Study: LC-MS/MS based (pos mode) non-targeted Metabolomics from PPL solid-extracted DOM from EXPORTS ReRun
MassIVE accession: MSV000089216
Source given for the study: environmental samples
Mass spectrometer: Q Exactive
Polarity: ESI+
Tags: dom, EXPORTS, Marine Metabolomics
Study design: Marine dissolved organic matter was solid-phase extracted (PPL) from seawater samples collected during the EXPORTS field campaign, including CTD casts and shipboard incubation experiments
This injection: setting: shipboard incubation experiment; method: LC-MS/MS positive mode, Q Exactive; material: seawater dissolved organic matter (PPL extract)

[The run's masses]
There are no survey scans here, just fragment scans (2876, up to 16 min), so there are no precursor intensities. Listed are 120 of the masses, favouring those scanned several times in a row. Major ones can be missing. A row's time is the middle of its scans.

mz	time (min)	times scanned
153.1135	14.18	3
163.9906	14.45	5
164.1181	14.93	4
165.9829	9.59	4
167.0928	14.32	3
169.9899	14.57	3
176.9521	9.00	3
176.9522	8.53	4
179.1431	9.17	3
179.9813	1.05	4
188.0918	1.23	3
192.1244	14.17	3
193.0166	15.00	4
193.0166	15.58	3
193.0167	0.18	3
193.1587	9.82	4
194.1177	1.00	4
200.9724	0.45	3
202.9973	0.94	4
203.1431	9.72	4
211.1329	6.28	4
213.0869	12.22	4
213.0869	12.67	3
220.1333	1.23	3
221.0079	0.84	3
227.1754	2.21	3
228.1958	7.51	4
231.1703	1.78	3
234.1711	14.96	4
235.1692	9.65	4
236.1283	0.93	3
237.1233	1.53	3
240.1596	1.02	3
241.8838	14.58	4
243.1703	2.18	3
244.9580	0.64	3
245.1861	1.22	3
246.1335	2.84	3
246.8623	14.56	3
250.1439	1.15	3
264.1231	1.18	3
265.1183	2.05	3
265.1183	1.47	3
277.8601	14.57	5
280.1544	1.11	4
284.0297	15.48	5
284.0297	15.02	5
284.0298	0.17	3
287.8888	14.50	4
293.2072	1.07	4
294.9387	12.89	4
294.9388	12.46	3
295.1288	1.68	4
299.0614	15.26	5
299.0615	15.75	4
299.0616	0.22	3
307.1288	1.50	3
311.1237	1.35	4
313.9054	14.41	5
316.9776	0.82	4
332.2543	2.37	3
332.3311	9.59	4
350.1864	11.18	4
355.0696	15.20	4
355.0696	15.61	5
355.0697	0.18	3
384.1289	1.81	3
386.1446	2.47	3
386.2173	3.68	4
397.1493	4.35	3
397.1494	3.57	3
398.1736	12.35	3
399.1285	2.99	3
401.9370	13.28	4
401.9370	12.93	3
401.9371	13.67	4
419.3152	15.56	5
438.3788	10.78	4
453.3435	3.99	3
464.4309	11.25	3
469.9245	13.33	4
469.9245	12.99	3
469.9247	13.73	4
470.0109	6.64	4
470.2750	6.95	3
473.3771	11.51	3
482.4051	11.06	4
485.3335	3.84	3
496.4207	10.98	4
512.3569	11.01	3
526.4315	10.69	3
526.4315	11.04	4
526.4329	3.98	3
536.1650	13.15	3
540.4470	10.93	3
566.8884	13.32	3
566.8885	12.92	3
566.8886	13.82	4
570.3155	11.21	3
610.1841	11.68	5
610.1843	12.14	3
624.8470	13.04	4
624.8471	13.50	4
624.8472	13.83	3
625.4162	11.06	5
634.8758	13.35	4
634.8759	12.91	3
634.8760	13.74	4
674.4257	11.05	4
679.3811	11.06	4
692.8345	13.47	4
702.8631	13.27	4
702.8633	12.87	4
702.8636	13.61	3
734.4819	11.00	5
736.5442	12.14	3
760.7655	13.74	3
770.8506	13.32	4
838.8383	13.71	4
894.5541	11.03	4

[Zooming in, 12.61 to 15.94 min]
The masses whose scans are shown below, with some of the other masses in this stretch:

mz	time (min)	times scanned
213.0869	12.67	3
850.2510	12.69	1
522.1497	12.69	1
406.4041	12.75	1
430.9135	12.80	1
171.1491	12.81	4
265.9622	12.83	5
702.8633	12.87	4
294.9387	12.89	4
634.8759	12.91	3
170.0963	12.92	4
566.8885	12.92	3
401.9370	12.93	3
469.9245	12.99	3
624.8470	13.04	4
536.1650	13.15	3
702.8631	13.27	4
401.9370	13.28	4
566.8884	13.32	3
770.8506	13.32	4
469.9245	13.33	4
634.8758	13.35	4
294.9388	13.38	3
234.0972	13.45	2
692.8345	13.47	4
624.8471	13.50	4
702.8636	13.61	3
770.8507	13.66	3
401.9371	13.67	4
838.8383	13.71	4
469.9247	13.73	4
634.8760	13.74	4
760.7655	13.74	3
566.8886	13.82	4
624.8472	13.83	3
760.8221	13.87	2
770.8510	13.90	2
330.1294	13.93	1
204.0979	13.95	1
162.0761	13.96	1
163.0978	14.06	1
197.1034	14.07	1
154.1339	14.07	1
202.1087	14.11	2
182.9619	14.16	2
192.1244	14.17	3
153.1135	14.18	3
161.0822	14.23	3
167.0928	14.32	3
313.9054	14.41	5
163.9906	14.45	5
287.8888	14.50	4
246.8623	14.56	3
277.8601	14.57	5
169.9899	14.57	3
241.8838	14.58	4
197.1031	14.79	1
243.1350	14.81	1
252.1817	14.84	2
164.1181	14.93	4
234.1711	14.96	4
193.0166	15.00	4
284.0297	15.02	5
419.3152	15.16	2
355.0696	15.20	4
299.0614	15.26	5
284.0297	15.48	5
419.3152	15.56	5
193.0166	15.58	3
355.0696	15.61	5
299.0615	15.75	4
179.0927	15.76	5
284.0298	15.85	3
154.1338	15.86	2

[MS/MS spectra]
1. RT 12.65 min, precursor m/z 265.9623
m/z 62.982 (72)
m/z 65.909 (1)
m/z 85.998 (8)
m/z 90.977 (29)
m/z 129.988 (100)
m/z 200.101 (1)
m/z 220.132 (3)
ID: Likely inorganic or metal-containing ion.

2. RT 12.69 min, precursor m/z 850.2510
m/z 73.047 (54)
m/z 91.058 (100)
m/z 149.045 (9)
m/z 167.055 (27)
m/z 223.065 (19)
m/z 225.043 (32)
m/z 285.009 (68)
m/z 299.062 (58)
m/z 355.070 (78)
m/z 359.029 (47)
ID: Likely siloxane background ion.

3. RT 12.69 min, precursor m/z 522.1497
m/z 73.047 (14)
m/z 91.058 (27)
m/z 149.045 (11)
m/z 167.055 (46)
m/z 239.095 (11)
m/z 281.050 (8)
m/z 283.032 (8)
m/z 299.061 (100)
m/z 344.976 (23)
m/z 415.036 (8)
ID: Likely siloxane background ion.

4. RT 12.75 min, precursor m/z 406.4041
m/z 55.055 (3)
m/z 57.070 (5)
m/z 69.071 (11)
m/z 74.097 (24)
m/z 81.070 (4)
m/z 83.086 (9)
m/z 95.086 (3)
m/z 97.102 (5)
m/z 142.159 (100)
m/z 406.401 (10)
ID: The ion is C27H52NO+.
Peak assignments:
406.401: precursor
142.159: C9H20N+
97.102: C7H13+
83.086: C6H11+
81.070: C6H9+
74.097: C4H12N+
69.071: C5H9+
57.070: C4H9+
Structure candidates for C27H51NO [M+H]+, most likely first:
N-nonyloctadeca-9,12-dienamide, CCCCCC=CCC=CCCCCCCCC(=O)NCCCCCCCCC 0.11
other 0.89

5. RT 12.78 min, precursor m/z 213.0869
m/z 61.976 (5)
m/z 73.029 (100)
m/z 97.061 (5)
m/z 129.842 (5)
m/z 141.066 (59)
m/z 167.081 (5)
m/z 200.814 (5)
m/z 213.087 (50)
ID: Ion C9H13N2O4+, likely [M+H]+ of C9H12N2O4; structure open.
Peak assignments:
213.087: precursor
167.081: C8H11N2O2+
141.066: C6H9N2O2+
73.029: C3H5O2+
Structure candidates for C9H12N2O4 [M+H]+, most likely first:
3-[3-(2-carboxyethyl)imidazol-3-ium-1-yl]propanoic acid, O=C([O-])CC[n+]1ccn(CCC(=O)O)c1 0.15
other 0.85

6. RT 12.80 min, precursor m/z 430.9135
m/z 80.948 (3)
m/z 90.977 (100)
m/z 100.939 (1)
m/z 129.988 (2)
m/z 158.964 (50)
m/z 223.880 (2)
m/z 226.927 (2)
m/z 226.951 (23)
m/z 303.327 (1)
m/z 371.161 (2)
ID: Likely salt cluster ion.

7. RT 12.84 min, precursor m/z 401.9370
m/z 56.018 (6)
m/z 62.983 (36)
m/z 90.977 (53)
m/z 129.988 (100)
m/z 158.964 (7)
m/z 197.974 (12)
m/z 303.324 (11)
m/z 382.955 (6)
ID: Likely inorganic or metal-containing ion.

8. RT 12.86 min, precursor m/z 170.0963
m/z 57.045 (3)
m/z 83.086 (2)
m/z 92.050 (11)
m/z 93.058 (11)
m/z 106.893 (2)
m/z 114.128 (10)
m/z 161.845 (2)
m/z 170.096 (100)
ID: The ion is C12H12N+. Likely class: Benzene and substituted derivatives.
Peak assignments:
170.096: precursor
93.058: C6H7N+•
92.050: C6H6N+

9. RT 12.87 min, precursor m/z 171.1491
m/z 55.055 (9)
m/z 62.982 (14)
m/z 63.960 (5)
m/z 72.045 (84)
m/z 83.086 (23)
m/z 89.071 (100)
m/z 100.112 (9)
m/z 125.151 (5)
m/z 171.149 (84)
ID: Ion C9H19N2O+, likely [M+H]+ of C9H18N2O; structure open.
Peak assignments:
171.149: precursor
100.112: C6H14N+
89.071: C3H9N2O+
83.086: C6H11+
72.045: C3H6NO+
55.055: C4H7+
Structure candidates for C9H18N2O [M+H]+, most likely first:
3-Cyclohexyl-1,1-dimethylurea, CN(C)C(=O)NC1CCCCC1 0.19
other 0.81

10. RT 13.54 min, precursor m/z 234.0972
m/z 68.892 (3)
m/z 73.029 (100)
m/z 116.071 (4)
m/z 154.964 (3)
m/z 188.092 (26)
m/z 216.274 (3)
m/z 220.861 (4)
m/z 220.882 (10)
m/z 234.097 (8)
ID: The ion is C9H16NO6+. Likely class: Carboxylic acids and derivatives.
Peak assignments:
234.097: precursor
188.092: C8H14NO4+
116.071: C5H10NO2+
73.029: C3H5O2+
Structure candidates for C9H15NO6 [M+H]+, most likely first:
2-[bis(2-formyloxyethyl)amino]ethyl formate, O=COCCN(CCOC=O)CCOC=O 0.42
3-[bis(2-formyloxyethyl)amino]propanoic acid, O=COCCN(CCOC=O)CCC(=O)O 0.05
3-[bis(2-carboxyethyl)amino]propanoic acid, O=C(O)CCN(CCC(=O)O)CCC(=O)O 0.04
other 0.49

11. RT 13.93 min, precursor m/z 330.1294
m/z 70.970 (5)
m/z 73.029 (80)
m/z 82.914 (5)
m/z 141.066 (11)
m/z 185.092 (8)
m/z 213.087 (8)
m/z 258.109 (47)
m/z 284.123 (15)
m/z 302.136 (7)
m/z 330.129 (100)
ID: Ion formula probably C13H20N3O7+.
Peak assignments:
330.129: precursor
302.136: C12H20N3O6+
258.109: C10H16N3O5+
213.087: C9H13N2O4+
185.092: C8H13N2O3+
141.066: C6H9N2O2+
73.029: C3H5O2+

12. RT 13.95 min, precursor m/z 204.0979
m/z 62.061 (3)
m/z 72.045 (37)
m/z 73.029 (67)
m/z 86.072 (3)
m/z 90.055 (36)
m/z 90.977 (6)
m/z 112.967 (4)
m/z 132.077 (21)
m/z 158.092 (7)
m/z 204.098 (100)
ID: Ion formula probably C7H14N3O4+.
Peak assignments:
204.098: precursor
158.092: C6H12N3O2+
132.077: C4H10N3O2+
90.055: C3H8NO2+
86.072: C3H8N3+
73.029: C3H5O2+
72.045: C3H6NO+
62.061: C2H8NO+

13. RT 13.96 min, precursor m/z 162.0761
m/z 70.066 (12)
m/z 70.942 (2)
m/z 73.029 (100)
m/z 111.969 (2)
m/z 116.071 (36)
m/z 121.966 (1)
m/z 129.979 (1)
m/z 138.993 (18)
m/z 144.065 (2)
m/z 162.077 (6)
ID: The ion is C6H12NO4+.
Peak assignments:
162.077: precursor
116.071: C5H10NO2+
73.029: C3H5O2+
70.066: C4H8N+

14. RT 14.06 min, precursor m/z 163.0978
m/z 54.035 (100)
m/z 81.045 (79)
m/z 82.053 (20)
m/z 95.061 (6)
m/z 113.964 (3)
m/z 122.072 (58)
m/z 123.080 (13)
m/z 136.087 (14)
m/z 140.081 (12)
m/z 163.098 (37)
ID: The ion is C8H11N4+.
Peak assignments:
163.098: precursor
136.087: C7H10N3+
123.080: C6H9N3+•
122.072: C6H8N3+
95.061: C5H7N2+
81.045: C4H5N2+
54.035: C3H4N+

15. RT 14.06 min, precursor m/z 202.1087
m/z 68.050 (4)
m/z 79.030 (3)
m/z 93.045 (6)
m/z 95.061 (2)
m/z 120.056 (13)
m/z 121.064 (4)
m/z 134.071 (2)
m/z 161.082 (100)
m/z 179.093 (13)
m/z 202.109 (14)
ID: The ion is C10H12N5+.
Peak assignments:
202.109: precursor
161.082: C8H9N4+
120.056: C6H6N3+
93.045: C5H5N2+
68.050: C4H6N+

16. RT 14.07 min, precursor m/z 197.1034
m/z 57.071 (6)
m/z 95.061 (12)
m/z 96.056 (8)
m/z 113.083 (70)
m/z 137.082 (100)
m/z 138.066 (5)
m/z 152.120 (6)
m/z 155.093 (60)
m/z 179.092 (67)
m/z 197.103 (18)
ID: Ion C8H13N4O2+, likely [M+H]+ of C8H12N4O2; structure open.
Peak assignments:
197.103: precursor
179.092: C8H11N4O+
155.093: C6H11N4O+
138.066: C6H8N3O+
137.082: C6H9N4+
113.083: C4H9N4+
96.056: C4H6N3+
95.061: C5H7N2+
57.071: C4H9+

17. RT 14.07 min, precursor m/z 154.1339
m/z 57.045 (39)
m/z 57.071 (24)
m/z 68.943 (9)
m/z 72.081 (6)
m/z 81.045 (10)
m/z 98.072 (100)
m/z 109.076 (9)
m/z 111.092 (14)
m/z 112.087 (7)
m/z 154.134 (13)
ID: Ion C8H16N3+, likely [M+H]+ of C8H15N3; structure open.
Peak assignments:
154.134: precursor
112.087: C5H10N3+
111.092: C6H11N2+
109.076: C6H9N2+
98.072: C4H8N3+
81.045: C4H5N2+
72.081: C4H10N+
57.071: C4H9+
57.045: C2H5N2+

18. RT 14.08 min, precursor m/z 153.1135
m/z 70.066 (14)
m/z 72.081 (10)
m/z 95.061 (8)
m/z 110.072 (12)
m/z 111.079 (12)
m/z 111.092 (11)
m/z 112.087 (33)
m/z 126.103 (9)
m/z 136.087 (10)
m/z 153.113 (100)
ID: The ion is C7H13N4+.
Peak assignments:
153.113: precursor
136.087: C7H10N3+
126.103: C6H12N3+
112.087: C5H10N3+
111.092: C6H11N2+
110.072: C5H8N3+
95.061: C5H7N2+
72.081: C4H10N+
70.066: C4H8N+

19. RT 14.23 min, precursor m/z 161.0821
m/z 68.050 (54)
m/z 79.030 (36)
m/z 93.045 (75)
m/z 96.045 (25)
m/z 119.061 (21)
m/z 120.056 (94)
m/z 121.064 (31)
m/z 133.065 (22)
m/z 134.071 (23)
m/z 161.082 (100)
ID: The ion is C8H9N4+.
Peak assignments:
161.082: precursor
134.071: C7H8N3+
121.064: C6H7N3+•
120.056: C6H6N3+
119.061: C7H7N2+
93.045: C5H5N2+
79.030: C4H3N2+
68.050: C4H6N+

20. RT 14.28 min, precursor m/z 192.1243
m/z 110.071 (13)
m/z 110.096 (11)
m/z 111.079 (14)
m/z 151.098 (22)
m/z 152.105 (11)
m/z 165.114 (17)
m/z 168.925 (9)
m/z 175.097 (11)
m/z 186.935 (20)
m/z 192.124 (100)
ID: The ion is C9H14N5+.
Peak assignments:
192.124: precursor
175.097: C9H11N4+
165.114: C8H13N4+
152.105: C7H12N4+•
151.098: C7H11N4+
110.096: C7H12N+
110.071: C5H8N3+

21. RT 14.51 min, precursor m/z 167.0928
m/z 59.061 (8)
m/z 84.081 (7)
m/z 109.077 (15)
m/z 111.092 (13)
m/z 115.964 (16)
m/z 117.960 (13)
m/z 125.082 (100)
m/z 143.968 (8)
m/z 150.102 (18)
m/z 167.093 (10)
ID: Ion C7H11N4O+, likely [M+H]+ of C7H10N4O; structure open.
Peak assignments:
167.093: precursor
125.082: C5H9N4+
111.092: C6H11N2+
109.077: C6H9N2+
84.081: C5H10N+
59.061: C2H7N2+

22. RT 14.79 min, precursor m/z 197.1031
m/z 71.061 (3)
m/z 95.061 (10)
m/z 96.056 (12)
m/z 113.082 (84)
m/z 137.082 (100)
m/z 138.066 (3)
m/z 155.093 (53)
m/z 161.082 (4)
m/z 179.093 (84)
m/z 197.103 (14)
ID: Ion C8H13N4O2+, likely [M+H]+ of C8H12N4O2; structure open.
Peak assignments:
197.103: precursor
179.093: C8H11N4O+
161.082: C8H9N4+
155.093: C6H11N4O+
137.082: C6H9N4+
113.082: C4H9N4+
96.056: C4H6N3+
95.061: C5H7N2+

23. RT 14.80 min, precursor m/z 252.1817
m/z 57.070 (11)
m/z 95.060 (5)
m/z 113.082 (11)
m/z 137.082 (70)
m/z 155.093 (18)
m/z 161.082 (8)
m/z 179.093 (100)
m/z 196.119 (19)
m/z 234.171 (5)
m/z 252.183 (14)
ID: Ion C12H22N5O+, likely [M+H]+ of C12H21N5O; structure open.
Peak assignments:
252.183: precursor
196.119: C8H14N5O+
179.093: C8H11N4O+
155.093: C6H11N4O+
137.082: C6H9N4+
113.082: C4H9N4+
95.060: C5H7N2+
57.070: C4H9+

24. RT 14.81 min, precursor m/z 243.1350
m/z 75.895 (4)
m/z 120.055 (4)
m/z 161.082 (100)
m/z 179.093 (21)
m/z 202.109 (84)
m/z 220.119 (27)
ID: The ion is C12H15N6+. This ion alone may not settle the call.
Peak assignments:
202.109: C10H12N5+
161.082: C8H9N4+
120.055: C6H6N3+

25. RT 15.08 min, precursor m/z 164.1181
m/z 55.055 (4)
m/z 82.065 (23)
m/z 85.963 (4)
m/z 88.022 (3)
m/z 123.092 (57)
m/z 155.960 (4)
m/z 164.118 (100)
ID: The ion is C9H14N3+.
Peak assignments:
164.118: precursor
123.092: C7H11N2+
82.065: C5H8N+
55.055: C4H7+

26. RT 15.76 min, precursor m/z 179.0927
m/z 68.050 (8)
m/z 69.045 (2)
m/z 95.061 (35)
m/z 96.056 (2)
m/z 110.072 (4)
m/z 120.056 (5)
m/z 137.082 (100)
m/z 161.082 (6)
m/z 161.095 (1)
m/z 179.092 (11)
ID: The ion is C8H11N4O+.
Peak assignments:
179.092: precursor
161.082: C8H9N4+
137.082: C6H9N4+
120.056: C6H6N3+
110.072: C5H8N3+
95.061: C5H7N2+
68.050: C4H6N+

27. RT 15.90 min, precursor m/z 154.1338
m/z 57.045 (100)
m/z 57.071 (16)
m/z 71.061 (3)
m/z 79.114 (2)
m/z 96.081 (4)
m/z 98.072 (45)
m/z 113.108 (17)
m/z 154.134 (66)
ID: Ion C8H16N3+, likely [M+H]+ of C8H15N3; structure open.
Peak assignments:
154.134: precursor
113.108: C6H13N2+
98.072: C4H8N3+
57.071: C4H9+
57.045: C2H5N2+

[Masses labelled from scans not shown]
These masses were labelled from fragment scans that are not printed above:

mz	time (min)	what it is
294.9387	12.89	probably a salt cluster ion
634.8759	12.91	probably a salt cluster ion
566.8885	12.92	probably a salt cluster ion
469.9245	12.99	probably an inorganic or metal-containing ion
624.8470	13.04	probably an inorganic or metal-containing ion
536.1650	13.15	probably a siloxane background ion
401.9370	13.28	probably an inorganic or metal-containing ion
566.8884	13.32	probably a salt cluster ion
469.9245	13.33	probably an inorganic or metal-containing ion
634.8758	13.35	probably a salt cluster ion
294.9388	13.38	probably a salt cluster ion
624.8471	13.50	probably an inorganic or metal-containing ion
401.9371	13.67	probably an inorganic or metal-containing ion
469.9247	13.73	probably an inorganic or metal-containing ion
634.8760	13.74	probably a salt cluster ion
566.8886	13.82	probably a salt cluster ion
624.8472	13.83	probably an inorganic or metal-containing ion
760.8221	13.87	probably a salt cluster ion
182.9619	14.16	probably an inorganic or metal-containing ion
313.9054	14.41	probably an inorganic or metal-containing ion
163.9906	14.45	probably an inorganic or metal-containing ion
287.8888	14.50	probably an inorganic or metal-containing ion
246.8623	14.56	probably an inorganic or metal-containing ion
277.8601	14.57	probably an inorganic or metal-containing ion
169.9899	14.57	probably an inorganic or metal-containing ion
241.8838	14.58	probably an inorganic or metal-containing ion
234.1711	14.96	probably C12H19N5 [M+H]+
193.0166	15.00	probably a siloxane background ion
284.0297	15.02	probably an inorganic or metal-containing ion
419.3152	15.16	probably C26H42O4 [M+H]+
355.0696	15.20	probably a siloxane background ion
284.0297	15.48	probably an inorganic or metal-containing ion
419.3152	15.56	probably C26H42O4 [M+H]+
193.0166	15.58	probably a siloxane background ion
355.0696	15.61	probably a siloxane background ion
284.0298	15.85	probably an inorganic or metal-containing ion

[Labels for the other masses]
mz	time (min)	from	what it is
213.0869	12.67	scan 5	probably C9H12N2O4 [M+H]+
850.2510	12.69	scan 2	probably a siloxane background ion
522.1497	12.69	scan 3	probably a siloxane background ion
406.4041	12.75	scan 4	C27H52NO+
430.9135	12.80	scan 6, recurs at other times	probably a salt cluster ion (perhaps background, or a peak's tail)
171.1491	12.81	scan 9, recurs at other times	probably C9H18N2O [M+H]+ (perhaps background, or a peak's tail)
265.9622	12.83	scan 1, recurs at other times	probably an inorganic or metal-containing ion (perhaps background, or a peak's tail)
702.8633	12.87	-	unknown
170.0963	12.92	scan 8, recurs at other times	C12H12N+ (perhaps background, or a peak's tail)
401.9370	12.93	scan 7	probably an inorganic or metal-containing ion
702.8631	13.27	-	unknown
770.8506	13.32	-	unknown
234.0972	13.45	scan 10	C9H16NO6+
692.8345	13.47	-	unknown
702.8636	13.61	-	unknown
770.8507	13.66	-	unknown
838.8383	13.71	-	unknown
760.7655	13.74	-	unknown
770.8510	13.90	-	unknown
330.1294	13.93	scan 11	tentatively C13H20N3O7+
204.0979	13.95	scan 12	tentatively C7H14N3O4+
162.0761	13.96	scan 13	C6H12NO4+
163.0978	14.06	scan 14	C8H11N4+
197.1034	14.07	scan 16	probably C8H12N4O2 [M+H]+
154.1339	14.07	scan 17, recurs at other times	probably C8H15N3 [M+H]+ (perhaps background, or a peak's tail)
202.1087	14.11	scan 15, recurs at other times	C10H12N5+ (perhaps background, or a peak's tail)
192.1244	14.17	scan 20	C9H14N5+
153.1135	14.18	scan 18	C7H13N4+
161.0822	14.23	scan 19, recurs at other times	C8H9N4+ (perhaps background, or a peak's tail)
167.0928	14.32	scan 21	probably C7H10N4O [M+H]+
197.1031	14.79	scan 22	probably C8H12N4O2 [M+H]+
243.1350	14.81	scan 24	probably C12H15N6+
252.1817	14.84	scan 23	probably C12H21N5O [M+H]+
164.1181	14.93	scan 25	C9H14N3+
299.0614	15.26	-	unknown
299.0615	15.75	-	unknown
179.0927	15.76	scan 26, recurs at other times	C8H11N4O+ (perhaps background, or a peak's tail)
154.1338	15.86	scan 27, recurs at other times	probably C8H15N3 [M+H]+ (perhaps background, or a peak's tail)